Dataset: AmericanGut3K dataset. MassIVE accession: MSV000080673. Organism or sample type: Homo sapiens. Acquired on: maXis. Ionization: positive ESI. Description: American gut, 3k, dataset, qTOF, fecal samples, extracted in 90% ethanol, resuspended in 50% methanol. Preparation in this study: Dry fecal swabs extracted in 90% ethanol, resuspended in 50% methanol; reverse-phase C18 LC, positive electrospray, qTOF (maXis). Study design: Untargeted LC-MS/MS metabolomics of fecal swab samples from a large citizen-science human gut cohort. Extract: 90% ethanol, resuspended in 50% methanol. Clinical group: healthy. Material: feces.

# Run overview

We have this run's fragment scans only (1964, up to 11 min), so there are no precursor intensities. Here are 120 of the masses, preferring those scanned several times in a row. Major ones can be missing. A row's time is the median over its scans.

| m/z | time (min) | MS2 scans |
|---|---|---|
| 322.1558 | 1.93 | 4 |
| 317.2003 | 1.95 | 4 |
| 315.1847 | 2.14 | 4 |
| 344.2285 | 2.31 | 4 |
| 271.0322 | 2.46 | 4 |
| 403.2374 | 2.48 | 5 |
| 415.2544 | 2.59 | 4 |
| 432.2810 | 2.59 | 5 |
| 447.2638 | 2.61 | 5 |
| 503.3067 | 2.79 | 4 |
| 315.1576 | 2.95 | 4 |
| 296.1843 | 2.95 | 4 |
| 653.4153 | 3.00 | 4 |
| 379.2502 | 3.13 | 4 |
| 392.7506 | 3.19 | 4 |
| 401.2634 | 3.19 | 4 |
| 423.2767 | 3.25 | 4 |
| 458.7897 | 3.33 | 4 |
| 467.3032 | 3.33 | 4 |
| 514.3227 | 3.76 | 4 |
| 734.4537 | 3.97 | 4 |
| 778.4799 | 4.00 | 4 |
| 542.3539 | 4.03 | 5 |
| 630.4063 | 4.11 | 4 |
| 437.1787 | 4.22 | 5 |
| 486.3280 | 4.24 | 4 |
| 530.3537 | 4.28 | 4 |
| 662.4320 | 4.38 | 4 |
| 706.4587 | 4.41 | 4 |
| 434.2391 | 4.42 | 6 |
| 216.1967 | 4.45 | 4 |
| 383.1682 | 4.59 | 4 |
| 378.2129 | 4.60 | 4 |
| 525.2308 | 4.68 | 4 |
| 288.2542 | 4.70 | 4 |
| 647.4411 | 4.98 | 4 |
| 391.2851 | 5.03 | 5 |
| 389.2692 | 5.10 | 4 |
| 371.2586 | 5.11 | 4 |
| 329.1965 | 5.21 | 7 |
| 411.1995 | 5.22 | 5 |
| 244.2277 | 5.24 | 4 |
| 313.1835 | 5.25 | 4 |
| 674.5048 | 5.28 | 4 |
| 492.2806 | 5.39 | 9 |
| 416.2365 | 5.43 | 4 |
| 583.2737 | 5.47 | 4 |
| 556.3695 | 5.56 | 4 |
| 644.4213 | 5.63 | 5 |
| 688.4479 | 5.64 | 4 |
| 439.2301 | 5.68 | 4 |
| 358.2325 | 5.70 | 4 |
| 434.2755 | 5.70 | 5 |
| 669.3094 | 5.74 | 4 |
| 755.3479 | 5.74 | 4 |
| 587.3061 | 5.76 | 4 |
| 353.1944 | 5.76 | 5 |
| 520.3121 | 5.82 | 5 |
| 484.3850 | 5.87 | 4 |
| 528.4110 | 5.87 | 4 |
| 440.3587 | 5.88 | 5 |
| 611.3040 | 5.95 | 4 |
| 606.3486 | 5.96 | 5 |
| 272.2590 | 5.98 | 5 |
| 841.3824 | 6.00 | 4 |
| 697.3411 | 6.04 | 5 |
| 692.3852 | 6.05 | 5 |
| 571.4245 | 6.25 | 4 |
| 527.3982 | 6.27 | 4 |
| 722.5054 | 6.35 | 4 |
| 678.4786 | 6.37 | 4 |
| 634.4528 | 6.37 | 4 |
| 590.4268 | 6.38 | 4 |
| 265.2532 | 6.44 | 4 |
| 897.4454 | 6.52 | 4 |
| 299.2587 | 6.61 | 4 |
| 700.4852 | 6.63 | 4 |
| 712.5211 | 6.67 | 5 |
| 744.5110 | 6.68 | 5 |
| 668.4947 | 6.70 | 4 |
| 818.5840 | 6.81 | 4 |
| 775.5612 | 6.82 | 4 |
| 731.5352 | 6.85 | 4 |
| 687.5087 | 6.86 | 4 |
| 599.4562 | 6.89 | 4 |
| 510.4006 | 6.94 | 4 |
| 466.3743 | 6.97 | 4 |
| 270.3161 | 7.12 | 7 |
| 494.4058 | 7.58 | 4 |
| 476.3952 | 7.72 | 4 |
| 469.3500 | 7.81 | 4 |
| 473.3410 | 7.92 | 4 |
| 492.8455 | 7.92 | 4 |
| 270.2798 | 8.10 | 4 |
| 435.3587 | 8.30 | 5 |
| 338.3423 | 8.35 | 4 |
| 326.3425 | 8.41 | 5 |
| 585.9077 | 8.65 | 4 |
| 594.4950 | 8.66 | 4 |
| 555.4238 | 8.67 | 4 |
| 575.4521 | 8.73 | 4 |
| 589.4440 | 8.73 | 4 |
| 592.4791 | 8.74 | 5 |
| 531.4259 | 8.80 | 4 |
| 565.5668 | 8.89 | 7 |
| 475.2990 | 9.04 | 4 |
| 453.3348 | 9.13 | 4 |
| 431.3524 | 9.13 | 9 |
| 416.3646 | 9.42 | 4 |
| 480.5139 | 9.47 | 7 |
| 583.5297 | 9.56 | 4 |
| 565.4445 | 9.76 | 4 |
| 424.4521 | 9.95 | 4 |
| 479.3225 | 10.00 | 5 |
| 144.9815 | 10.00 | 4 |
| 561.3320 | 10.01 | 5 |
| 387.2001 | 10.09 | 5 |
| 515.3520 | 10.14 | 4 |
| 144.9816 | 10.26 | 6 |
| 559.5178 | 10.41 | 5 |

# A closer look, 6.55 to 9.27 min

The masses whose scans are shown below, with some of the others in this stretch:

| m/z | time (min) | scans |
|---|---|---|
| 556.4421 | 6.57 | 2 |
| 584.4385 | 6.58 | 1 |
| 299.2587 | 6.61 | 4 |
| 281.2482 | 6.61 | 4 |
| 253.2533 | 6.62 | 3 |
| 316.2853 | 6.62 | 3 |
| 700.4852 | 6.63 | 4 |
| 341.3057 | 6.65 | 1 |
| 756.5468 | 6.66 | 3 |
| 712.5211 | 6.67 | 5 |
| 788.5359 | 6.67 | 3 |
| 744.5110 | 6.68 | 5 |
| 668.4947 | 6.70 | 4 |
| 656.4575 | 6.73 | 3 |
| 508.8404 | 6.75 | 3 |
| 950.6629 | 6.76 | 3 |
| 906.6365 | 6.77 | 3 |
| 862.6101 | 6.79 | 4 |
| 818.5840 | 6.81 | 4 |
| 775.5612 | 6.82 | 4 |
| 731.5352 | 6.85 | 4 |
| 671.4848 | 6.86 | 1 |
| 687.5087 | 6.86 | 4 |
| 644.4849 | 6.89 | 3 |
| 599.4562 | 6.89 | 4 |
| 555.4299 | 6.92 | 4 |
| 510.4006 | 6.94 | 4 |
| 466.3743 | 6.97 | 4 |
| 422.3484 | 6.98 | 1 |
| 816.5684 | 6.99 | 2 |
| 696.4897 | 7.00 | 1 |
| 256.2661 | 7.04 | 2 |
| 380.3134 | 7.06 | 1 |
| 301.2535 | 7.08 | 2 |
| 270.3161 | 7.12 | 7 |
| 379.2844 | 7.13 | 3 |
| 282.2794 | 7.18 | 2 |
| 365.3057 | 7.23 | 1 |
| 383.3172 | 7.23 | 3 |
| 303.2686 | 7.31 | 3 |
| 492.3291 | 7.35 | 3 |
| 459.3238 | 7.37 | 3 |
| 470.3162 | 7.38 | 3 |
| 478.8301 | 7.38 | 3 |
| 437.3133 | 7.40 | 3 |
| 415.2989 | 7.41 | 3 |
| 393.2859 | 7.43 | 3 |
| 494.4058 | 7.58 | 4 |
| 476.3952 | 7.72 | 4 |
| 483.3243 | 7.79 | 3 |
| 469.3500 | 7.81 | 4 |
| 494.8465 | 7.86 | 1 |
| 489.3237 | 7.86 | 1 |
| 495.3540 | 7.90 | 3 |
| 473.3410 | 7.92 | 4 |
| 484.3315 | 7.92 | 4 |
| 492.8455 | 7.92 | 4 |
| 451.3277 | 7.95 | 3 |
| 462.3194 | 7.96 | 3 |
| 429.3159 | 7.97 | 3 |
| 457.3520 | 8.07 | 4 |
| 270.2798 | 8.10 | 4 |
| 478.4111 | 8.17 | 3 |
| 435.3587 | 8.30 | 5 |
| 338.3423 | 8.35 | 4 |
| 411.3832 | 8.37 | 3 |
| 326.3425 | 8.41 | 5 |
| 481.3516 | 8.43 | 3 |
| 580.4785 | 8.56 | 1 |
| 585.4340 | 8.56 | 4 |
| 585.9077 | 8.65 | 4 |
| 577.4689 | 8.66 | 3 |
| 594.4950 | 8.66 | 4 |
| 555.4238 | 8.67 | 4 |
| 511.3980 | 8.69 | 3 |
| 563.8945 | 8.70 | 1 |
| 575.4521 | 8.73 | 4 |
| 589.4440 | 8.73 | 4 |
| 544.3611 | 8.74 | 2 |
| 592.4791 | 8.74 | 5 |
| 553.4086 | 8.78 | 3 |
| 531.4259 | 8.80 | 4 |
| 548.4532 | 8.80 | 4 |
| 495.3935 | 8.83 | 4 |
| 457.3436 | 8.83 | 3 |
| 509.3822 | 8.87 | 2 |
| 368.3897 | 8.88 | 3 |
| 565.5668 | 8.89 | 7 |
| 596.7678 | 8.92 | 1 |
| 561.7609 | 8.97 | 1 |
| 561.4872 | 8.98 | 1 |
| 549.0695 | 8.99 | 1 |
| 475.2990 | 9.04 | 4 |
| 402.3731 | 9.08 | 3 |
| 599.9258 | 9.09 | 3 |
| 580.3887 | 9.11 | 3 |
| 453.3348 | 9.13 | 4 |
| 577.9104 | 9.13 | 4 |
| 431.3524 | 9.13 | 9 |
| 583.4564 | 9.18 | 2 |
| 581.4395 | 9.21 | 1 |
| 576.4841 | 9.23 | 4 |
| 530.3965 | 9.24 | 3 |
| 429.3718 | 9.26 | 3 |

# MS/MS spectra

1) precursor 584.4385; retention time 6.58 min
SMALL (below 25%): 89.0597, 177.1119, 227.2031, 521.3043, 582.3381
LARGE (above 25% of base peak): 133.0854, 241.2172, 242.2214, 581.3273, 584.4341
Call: Ion formula probably C29H62NO10+. This spectrum alone may not be enough to confirm it.
Fragment ions:
  89.0597 = C4H9O2+
  241.2172 = C15H29O2+
  584.4341 = C29H62NO10+ precursor

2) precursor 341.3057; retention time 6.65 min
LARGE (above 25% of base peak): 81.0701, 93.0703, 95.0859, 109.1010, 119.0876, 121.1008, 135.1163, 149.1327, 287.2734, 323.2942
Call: Composition C21H41O3+; not identified further.
Fragment ions:
  81.0701 = C6H9+
  93.0703 = C7H9+
  95.0859 = C7H11+
  109.1010 = C8H13+
  121.1008 = C9H13+
  135.1163 = C10H15+
  149.1327 = C11H17+
  287.2734 = C21H35+ loss of 3 H2O
  323.2942 = C21H39O2+ loss of H2O

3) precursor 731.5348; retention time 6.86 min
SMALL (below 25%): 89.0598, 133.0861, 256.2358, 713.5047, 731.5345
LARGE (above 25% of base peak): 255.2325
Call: Ion formula probably C37H77O13+. What was isolated is the M+2 isotope of that ion.

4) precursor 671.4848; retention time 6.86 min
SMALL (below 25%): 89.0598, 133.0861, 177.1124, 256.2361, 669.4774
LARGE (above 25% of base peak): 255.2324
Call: Ion formula probably C36H72KO8+.
Fragment ions:
  255.2324 = C16H31O2+
Structure candidates for C36H72O8 [M+K]+, most likely first:
  CCCCCCCCCCCCCC(=O)OCCOCCOCCOCCOCCOCCOCCCCCCCCCC (in silico) (0.17)
  not listed (0.83)

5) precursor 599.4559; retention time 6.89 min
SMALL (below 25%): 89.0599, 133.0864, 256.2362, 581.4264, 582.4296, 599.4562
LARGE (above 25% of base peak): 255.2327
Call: Ion formula probably C31H65O10+. What was isolated is the M+2 isotope of that ion.

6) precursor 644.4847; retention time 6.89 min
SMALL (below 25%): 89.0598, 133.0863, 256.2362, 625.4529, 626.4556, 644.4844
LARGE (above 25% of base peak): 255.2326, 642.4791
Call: Ion formula probably C34H71KNO7+. This ion alone may not settle the call.
Fragment ions:
  255.2326 = C16H31O2+

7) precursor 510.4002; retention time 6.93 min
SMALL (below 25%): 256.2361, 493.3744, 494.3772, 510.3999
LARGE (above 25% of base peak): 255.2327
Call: Tentatively CCCCCCCCCCCCCC(=O)OCCOCCOCCOCCOCCOCCO or a related isomer (C26H52O8, [M+NH4]+). Likely class: Fatty Acyls.
Fragment ions:
  255.2327 = C16H31O2+
  493.3744 = C26H53O8+ loss of NH3
  510.3999 = C26H56NO8+ precursor

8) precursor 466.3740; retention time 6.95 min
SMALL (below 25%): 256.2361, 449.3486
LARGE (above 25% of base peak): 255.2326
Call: Tentatively CCCCCCCCCCCCCC(=O)OCCOCCOCCOCCOCCO or a related isomer (C24H48O7, [M+NH4]+). Likely class: Fatty Acyls.
Fragment ions:
  255.2326 = C16H31O2+
  449.3486 = C24H49O7+ loss of NH3

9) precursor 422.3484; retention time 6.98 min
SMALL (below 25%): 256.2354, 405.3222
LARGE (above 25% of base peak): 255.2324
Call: Composition C22H48NO6+; not identified further. Some main peaks are unassigned, so the spectrum may be mixed.

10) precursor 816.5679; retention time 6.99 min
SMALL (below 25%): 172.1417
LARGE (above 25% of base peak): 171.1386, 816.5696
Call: Ion formula probably C40H82NO15+.
Fragment ions:
  171.1386 = C10H19O2+
  816.5696 = C40H82NO15+ precursor

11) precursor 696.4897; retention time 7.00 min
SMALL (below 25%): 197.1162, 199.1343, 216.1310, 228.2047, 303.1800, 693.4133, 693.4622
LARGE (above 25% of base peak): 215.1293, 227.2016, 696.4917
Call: Ion formula probably C35H70NO12+. A better scan would help confirm this.

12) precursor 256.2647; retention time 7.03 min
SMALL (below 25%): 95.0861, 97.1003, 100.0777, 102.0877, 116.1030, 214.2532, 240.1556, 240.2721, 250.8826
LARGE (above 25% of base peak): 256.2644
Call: Composition C16H34NO+; not identified further. A better scan would help confirm this.

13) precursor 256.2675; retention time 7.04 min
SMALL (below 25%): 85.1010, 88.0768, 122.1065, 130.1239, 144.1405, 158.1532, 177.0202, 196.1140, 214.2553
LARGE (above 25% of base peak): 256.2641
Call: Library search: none. No formula scored well.

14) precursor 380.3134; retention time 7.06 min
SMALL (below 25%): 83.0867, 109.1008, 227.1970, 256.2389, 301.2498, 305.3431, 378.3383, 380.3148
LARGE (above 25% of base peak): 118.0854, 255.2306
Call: A weak lead: FA 18:2 amide of valine, C23H41NO3, [M+H]+. A better scan would help confirm this.
Fragment ions:
  109.1008 = C8H13+
  118.0854 = C5H12NO2+
  255.2306 = C16H31O2+
  380.3148 = C23H42NO3+ precursor

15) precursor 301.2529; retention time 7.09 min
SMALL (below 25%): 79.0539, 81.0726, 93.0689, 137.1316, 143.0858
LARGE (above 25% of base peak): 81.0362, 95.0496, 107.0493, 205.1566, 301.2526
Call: Composition C21H33O+; not identified further. A better scan would help confirm this.
Fragment ions:
  79.0539 = C6H7+
  93.0689 = C7H9+
  95.0496 = C6H7O+
  107.0493 = C7H7O+
  137.1316 = C10H17+
  143.0858 = C11H11+
  301.2526 = C21H33O+ precursor

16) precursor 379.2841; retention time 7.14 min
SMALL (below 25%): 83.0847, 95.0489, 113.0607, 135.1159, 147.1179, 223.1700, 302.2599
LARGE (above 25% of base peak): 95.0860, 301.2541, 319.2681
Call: Composition C23H39O4+; not identified further. A better scan would help confirm this.

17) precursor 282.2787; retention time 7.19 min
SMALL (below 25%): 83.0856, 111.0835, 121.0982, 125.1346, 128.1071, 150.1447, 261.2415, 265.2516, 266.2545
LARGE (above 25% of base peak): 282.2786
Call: Composition C18H36NO+; not identified further.

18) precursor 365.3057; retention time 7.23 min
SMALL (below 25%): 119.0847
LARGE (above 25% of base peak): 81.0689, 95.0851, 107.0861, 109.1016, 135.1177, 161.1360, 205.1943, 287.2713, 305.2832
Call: Composition C23H41O3+; not identified further.
Fragment ions:
  81.0689 = C6H9+
  95.0851 = C7H11+
  107.0861 = C8H11+
  109.1016 = C8H13+
  119.0847 = C9H11+
  205.1943 = C15H25+
  287.2713 = C21H35+ loss of C2H6O3
  305.2832 = C21H37O+ loss of C2H4O2

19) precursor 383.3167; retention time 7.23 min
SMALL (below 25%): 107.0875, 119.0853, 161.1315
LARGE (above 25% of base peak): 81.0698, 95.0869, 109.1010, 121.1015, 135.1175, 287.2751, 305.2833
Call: C23H43O4+; most likely C23H42O4 as [M+H]+. No structure assigned. A better scan would help confirm this.
Fragment ions:
  81.0698 = C6H9+
  109.1010 = C8H13+
  119.0853 = C9H11+
  121.1015 = C9H13+
  135.1175 = C10H15+
  161.1315 = C12H17+
  305.2833 = C21H37O+ loss of C2H6O3
Structure candidates for C23H42O4 [M+H]+, most likely first:
  [(E,2S)-2-hydroxy-4-oxohenicos-12-enyl] acetate, CCCCCCCCC=CCCCCCCCC(=O)CC(O)COC(C)=O (0.10)
  not listed (0.90)

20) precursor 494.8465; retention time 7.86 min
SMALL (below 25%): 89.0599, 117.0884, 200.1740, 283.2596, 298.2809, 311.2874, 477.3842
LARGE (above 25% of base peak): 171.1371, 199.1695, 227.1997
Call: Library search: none. No formula scored well. Low-mass fragments fit 89.0599 C4H9O2+.

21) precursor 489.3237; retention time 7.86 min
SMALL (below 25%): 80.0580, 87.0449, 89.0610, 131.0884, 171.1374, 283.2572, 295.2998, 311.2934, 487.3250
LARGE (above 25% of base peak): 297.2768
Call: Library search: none. No formula scored well. Low-mass fragments fit 87.0449 C4H7O2+.

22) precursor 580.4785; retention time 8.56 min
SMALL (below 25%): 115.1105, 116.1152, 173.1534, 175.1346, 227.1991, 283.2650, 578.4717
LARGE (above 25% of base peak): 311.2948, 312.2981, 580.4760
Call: Ion formula probably C31H66NO8+. This ion alone may not settle the call.
Fragment ions:
  115.1105 = C7H15O+
  173.1534 = C10H21O2+
  175.1346 = C12H17N+•
  227.1991 = C14H27O2+
  311.2948 = C20H39O2+
  580.4760 = C31H66NO8+ precursor

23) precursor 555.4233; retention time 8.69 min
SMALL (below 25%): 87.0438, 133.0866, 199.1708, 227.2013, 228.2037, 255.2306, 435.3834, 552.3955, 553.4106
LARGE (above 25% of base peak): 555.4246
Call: C30H60NaO7+; most likely C30H60O7 as [M+Na]+. No structure assigned. This ion alone may not settle the call.
Fragment ions:
  87.0438 = C4H7O2+
  227.2013 = C14H27O2+
  255.2306 = C16H31O2+
  435.3834 = C28H51O3+
  555.4246 = C30H60NaO7+ precursor

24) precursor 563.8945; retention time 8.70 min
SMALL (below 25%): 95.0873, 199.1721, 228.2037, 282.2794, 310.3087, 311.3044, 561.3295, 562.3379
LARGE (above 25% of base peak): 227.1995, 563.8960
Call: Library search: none. No formula scored well.

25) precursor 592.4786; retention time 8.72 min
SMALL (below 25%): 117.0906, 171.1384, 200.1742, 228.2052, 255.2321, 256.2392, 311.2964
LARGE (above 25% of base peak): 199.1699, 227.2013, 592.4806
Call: Ion formula probably C32H66NO8+. This ion alone may not settle the call.
Fragment ions:
  117.0906 = C6H13O2+
  171.1384 = C10H19O2+
  199.1699 = C12H23O2+
  227.2013 = C14H27O2+
  255.2321 = C16H31O2+
  592.4806 = C32H66NO8+ precursor

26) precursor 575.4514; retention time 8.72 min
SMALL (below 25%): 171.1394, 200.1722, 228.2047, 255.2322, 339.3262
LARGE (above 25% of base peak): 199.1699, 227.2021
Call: Composition C32H63O8+; not identified further. A better scan would help confirm this.

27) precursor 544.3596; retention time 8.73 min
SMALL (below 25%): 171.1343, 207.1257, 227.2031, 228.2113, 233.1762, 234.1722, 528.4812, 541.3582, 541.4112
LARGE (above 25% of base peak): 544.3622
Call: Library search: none. No formula scored well.

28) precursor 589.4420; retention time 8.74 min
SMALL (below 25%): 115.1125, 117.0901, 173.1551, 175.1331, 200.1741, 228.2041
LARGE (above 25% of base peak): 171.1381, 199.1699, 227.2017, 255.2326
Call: Ion formula probably C36H61O6+. A better scan would help confirm this.
Fragment ions:
  115.1125 = C7H15O+
  117.0901 = C6H13O2+
  171.1381 = C10H19O2+
  175.1331 = C9H19O3+
  199.1699 = C12H23O2+
  255.2326 = C16H31O2+

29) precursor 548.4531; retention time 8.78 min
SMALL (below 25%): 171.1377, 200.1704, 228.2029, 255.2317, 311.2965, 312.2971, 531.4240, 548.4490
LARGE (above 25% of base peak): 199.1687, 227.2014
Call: Tentatively CCCCCCCCCCCC(=O)OCCOCCOCCOCCOC(=O)CCCCCCCCC or a related isomer (C30H58O7, [M+NH4]+). Likely class: Fatty Acyls.
Fragment ions:
  171.1377 = C10H19O2+
  199.1687 = C12H23O2+
  227.2014 = C14H27O2+
  255.2317 = C16H31O2+
  531.4240 = C30H59O7+ loss of NH3
  548.4490 = C30H62NO7+ precursor

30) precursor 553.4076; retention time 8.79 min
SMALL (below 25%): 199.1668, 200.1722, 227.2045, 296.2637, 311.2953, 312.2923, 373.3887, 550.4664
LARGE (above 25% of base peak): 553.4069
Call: Appears at about the same time as scan 29, and the two masses fit one molecule, C30H58O7, as [M+NH4]+ there and [M+Na]+ here. So this ion is probably C30H58NaO7+.

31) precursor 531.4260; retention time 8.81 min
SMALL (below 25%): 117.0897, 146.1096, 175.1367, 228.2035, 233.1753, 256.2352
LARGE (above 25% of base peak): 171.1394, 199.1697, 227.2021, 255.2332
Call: Comes out with scan 29, and together they fit one molecule, C30H58O7, as [M+NH4]+ there and [M+H]+ here. That would make the ion C30H59O7+.

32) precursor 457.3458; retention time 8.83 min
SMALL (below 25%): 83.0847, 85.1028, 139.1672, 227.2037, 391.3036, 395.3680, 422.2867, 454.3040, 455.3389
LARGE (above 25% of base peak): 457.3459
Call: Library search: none. No formula scored well. Low-mass fragments fit 83.0847 C6H11+.

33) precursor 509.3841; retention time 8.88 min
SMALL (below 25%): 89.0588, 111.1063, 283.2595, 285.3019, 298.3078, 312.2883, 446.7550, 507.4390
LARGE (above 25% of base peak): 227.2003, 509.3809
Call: Ion formula probably C30H53O6+.

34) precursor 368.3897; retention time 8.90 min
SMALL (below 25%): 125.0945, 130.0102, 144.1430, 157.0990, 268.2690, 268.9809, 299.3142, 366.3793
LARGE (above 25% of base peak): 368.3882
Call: Ion formula probably C24H50NO+. A better scan would help confirm this.

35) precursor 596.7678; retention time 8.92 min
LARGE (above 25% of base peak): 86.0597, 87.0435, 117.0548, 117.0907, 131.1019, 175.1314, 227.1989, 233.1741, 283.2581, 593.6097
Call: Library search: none. No formula scored well. Low-mass fragments fit 117.0548 C5H9O3+, 87.0435 C4H7O2+, 86.0597 C4H8NO+.

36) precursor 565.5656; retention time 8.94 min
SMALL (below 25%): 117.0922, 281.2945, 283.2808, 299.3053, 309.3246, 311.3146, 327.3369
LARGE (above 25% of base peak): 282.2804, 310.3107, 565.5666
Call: Composition C36H73N2O2+; not identified further. A better scan would help confirm this.
Fragment ions:
  281.2945 = C18H37N2+
  299.3053 = C18H39N2O+
  309.3246 = C20H41N2+
  310.3107 = C20H40NO+
  327.3369 = C20H43N2O+
  565.5666 = C36H73N2O2+ precursor

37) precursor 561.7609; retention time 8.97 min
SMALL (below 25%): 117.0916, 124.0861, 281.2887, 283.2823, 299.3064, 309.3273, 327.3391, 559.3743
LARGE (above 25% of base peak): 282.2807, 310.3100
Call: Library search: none. No formula scored well. Low-mass fragments fit 124.0861 C6H10N3+, 117.0916 C6H13O2+.

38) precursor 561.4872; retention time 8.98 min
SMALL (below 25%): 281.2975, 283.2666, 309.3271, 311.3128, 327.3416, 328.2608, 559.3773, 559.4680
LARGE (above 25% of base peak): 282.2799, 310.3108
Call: Ion formula probably C36H65O4+. A better scan would help confirm this. Some main peaks are unassigned, so the spectrum may be mixed.

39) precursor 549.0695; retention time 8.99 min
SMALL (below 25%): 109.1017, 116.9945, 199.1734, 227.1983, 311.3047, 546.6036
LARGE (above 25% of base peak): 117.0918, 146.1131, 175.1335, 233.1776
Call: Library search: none. No formula scored well. Low-mass fragments fit 117.0918 C6H13O2+, 109.1017 C8H13+.

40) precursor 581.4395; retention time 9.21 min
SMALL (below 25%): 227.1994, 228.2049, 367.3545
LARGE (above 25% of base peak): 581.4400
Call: Composition C32H62NaO7+; not identified further. This ion alone may not settle the call.
Fragment ions:
  227.1994 = C14H27O2+
  367.3545 = C24H47O2+
  581.4400 = C32H62NaO7+ precursor

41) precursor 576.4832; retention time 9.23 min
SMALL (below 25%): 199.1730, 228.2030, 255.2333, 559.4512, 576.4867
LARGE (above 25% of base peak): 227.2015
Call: Composition C32H66NO7+; not identified further. This ion alone may not settle the call.
Fragment ions:
  227.2015 = C14H27O2+
  576.4867 = C32H66NO7+ precursor

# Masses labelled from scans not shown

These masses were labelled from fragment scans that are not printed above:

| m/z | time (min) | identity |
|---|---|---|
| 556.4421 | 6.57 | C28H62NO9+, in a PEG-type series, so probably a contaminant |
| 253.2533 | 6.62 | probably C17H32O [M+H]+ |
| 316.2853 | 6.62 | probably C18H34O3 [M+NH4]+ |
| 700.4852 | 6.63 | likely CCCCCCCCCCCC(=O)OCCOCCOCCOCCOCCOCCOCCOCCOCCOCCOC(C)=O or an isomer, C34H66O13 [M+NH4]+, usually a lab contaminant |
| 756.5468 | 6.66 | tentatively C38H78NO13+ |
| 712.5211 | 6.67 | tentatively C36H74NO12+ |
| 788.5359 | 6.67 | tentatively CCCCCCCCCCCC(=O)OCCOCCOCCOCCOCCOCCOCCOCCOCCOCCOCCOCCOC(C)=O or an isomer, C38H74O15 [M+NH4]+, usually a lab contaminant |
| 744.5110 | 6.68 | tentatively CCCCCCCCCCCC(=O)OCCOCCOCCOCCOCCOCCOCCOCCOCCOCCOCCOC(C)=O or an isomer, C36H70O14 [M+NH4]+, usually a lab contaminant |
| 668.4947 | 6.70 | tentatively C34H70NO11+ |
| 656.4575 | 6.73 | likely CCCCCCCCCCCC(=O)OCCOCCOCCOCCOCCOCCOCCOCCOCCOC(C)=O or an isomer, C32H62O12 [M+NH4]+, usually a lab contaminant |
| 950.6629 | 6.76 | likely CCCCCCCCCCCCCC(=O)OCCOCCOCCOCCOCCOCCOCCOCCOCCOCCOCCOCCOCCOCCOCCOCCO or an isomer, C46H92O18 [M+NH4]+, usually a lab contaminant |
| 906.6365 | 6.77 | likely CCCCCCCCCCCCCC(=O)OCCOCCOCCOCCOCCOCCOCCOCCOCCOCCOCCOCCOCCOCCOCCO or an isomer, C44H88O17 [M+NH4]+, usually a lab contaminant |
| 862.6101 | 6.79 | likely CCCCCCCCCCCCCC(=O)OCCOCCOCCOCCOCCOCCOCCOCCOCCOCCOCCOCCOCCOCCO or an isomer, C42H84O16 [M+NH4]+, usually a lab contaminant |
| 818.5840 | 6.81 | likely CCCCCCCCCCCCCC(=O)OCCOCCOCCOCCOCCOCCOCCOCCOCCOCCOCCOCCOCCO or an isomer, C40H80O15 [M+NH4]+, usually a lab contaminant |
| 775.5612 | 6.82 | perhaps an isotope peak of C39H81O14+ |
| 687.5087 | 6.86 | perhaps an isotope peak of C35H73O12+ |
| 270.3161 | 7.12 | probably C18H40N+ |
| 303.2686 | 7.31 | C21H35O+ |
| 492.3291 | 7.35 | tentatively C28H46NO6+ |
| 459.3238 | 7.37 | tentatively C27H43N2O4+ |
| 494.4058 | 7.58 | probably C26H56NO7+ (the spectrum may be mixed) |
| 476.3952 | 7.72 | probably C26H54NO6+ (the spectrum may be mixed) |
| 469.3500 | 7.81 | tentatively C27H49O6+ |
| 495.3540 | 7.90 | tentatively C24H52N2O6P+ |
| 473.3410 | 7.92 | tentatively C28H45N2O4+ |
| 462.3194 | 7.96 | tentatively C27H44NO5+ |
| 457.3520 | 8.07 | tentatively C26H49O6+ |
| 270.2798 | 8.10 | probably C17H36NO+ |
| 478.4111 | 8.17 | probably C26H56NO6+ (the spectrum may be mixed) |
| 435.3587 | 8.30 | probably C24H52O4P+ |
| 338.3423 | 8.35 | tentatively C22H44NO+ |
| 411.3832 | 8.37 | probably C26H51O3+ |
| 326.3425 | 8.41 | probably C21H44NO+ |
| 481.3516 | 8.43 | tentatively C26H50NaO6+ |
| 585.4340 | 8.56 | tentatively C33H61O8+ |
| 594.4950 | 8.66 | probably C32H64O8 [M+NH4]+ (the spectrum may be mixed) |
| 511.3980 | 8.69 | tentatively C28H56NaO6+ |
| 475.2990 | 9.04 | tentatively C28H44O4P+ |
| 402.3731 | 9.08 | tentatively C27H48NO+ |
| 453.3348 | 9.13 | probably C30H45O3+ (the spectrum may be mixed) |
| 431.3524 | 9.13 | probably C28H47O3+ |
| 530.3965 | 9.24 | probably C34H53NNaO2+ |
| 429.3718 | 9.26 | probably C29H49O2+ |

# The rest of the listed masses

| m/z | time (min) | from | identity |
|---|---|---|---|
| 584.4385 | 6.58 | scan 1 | tentatively C29H62NO10+ |
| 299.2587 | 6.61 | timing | probably [M+H]+ of the molecule that gives 316.2853 (C18H34O3) |
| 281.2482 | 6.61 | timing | probably [M+H-H2O]+ of the molecule that gives 316.2853 (C18H34O3) |
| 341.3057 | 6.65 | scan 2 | C21H41O3+ |
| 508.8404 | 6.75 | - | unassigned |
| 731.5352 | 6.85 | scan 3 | perhaps an isotope peak of C37H77O13+ |
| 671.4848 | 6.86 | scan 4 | tentatively C36H72KO8+ |
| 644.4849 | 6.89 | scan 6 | tentatively C34H71KNO7+ |
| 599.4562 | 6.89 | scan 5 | perhaps an isotope peak of C31H65O10+ |
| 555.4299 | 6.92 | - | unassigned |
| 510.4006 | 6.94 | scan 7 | tentatively CCCCCCCCCCCCCC(=O)OCCOCCOCCOCCOCCOCCO or an isomer, C26H52O8 [M+NH4]+, usually a lab contaminant |
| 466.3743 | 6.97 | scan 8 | tentatively CCCCCCCCCCCCCC(=O)OCCOCCOCCOCCOCCO or an isomer, C24H48O7 [M+NH4]+, usually a lab contaminant |
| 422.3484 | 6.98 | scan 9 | probably C22H48NO6+ (the spectrum may be mixed) |
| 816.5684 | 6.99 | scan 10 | tentatively C40H82NO15+ |
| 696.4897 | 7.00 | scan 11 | tentatively C35H70NO12+ |
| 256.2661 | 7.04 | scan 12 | probably C16H34NO+ |
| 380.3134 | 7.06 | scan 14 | tentatively FA 18:2 amide of valine, C23H41NO3 [M+H]+ |
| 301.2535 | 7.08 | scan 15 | probably C21H33O+ |
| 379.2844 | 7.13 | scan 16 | probably C23H39O4+ |
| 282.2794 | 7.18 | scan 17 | probably C18H36NO+ |
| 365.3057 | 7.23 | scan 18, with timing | probably [M+H-H2O]+ of the molecule that gives 383.3172 (C23H42O4) |
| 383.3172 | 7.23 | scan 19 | probably C23H42O4 [M+H]+ |
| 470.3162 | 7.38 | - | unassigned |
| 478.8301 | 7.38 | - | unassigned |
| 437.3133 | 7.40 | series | likely an ethoxylated polymer, in a series with steps of C2H4O |
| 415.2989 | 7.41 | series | likely an ethoxylated polymer, in a series with steps of C2H4O |
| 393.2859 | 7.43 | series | likely an ethoxylated polymer, in a series with steps of C2H4O |
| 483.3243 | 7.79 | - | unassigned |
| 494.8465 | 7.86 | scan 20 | unassigned |
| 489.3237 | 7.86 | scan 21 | unassigned |
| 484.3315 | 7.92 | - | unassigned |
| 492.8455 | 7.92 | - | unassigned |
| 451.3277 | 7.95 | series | likely an ethoxylated polymer, in a series with steps of C2H4O |
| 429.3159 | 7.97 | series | likely an ethoxylated polymer, in a series with steps of C2H4O |
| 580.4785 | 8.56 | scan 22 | tentatively C31H66NO8+ |
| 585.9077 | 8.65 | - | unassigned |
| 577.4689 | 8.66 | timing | probably [M+H]+ of the molecule that gives 594.4950 (C32H64O8) |
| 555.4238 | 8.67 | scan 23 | probably C30H60O7 [M+Na]+ |
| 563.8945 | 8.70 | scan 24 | unassigned |
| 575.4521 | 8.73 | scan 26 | probably C32H63O8+ |
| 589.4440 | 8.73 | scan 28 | tentatively C36H61O6+ |
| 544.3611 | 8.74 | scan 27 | unassigned |
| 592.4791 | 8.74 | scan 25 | tentatively C32H66NO8+ |
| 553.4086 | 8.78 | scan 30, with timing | probably [M+Na]+ of the molecule that gives 548.4532 (tentatively CCCCCCCCCCCC(=O)OCCOCCOCCOCCOC(=O)CCCCCCCCC or an isomer), usually a lab contaminant |
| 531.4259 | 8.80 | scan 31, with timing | probably [M+H]+ of the molecule that gives 548.4532 (tentatively CCCCCCCCCCCC(=O)OCCOCCOCCOCCOC(=O)CCCCCCCCC or an isomer), usually a lab contaminant |
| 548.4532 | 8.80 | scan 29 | tentatively CCCCCCCCCCCC(=O)OCCOCCOCCOCCOC(=O)CCCCCCCCC or an isomer, C30H58O7 [M+NH4]+, usually a lab contaminant |
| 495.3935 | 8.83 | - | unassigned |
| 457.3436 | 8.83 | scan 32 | unassigned |
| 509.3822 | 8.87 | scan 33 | tentatively C30H53O6+ |
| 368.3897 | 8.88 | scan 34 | tentatively C24H50NO+ |
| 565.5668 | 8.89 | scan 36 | probably C36H73N2O2+ |
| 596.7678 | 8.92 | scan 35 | unassigned |
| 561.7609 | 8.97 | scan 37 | unassigned |
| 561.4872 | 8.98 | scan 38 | tentatively C36H65O4+ (the spectrum may be mixed) |
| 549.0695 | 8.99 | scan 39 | unassigned |
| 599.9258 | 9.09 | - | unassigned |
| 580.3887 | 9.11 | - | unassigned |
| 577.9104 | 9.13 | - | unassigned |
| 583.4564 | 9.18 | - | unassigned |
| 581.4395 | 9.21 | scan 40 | probably C32H62NaO7+ |
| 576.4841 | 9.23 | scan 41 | probably C32H66NO7+ |

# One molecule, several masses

- At 6.62 min, 3 masses probably come from one molecule, C18H34O3: 316.2853 [M+NH4]+, 299.2587 [M+H]+ and 281.2482 [M+H-H2O]+.
- At 7.23 min, 2 masses probably come from one molecule, C23H42O4: 383.3172 [M+H]+ and 365.3057 [M+H-H2O]+.
- At 8.66 min, 2 masses probably come from one molecule, C32H64O8: 594.4950 [M+NH4]+ and 577.4689 [M+H]+.
- At 8.80 min, 3 masses probably come from one molecule, tentatively CCCCCCCCCCCC(=O)OCCOCCOCCOCCOC(=O)CCCCCCCCC or an isomer (C30H58O7), usually a lab contaminant: 548.4532 [M+NH4]+, 531.4259 [M+H]+ and 553.4086 [M+Na]+.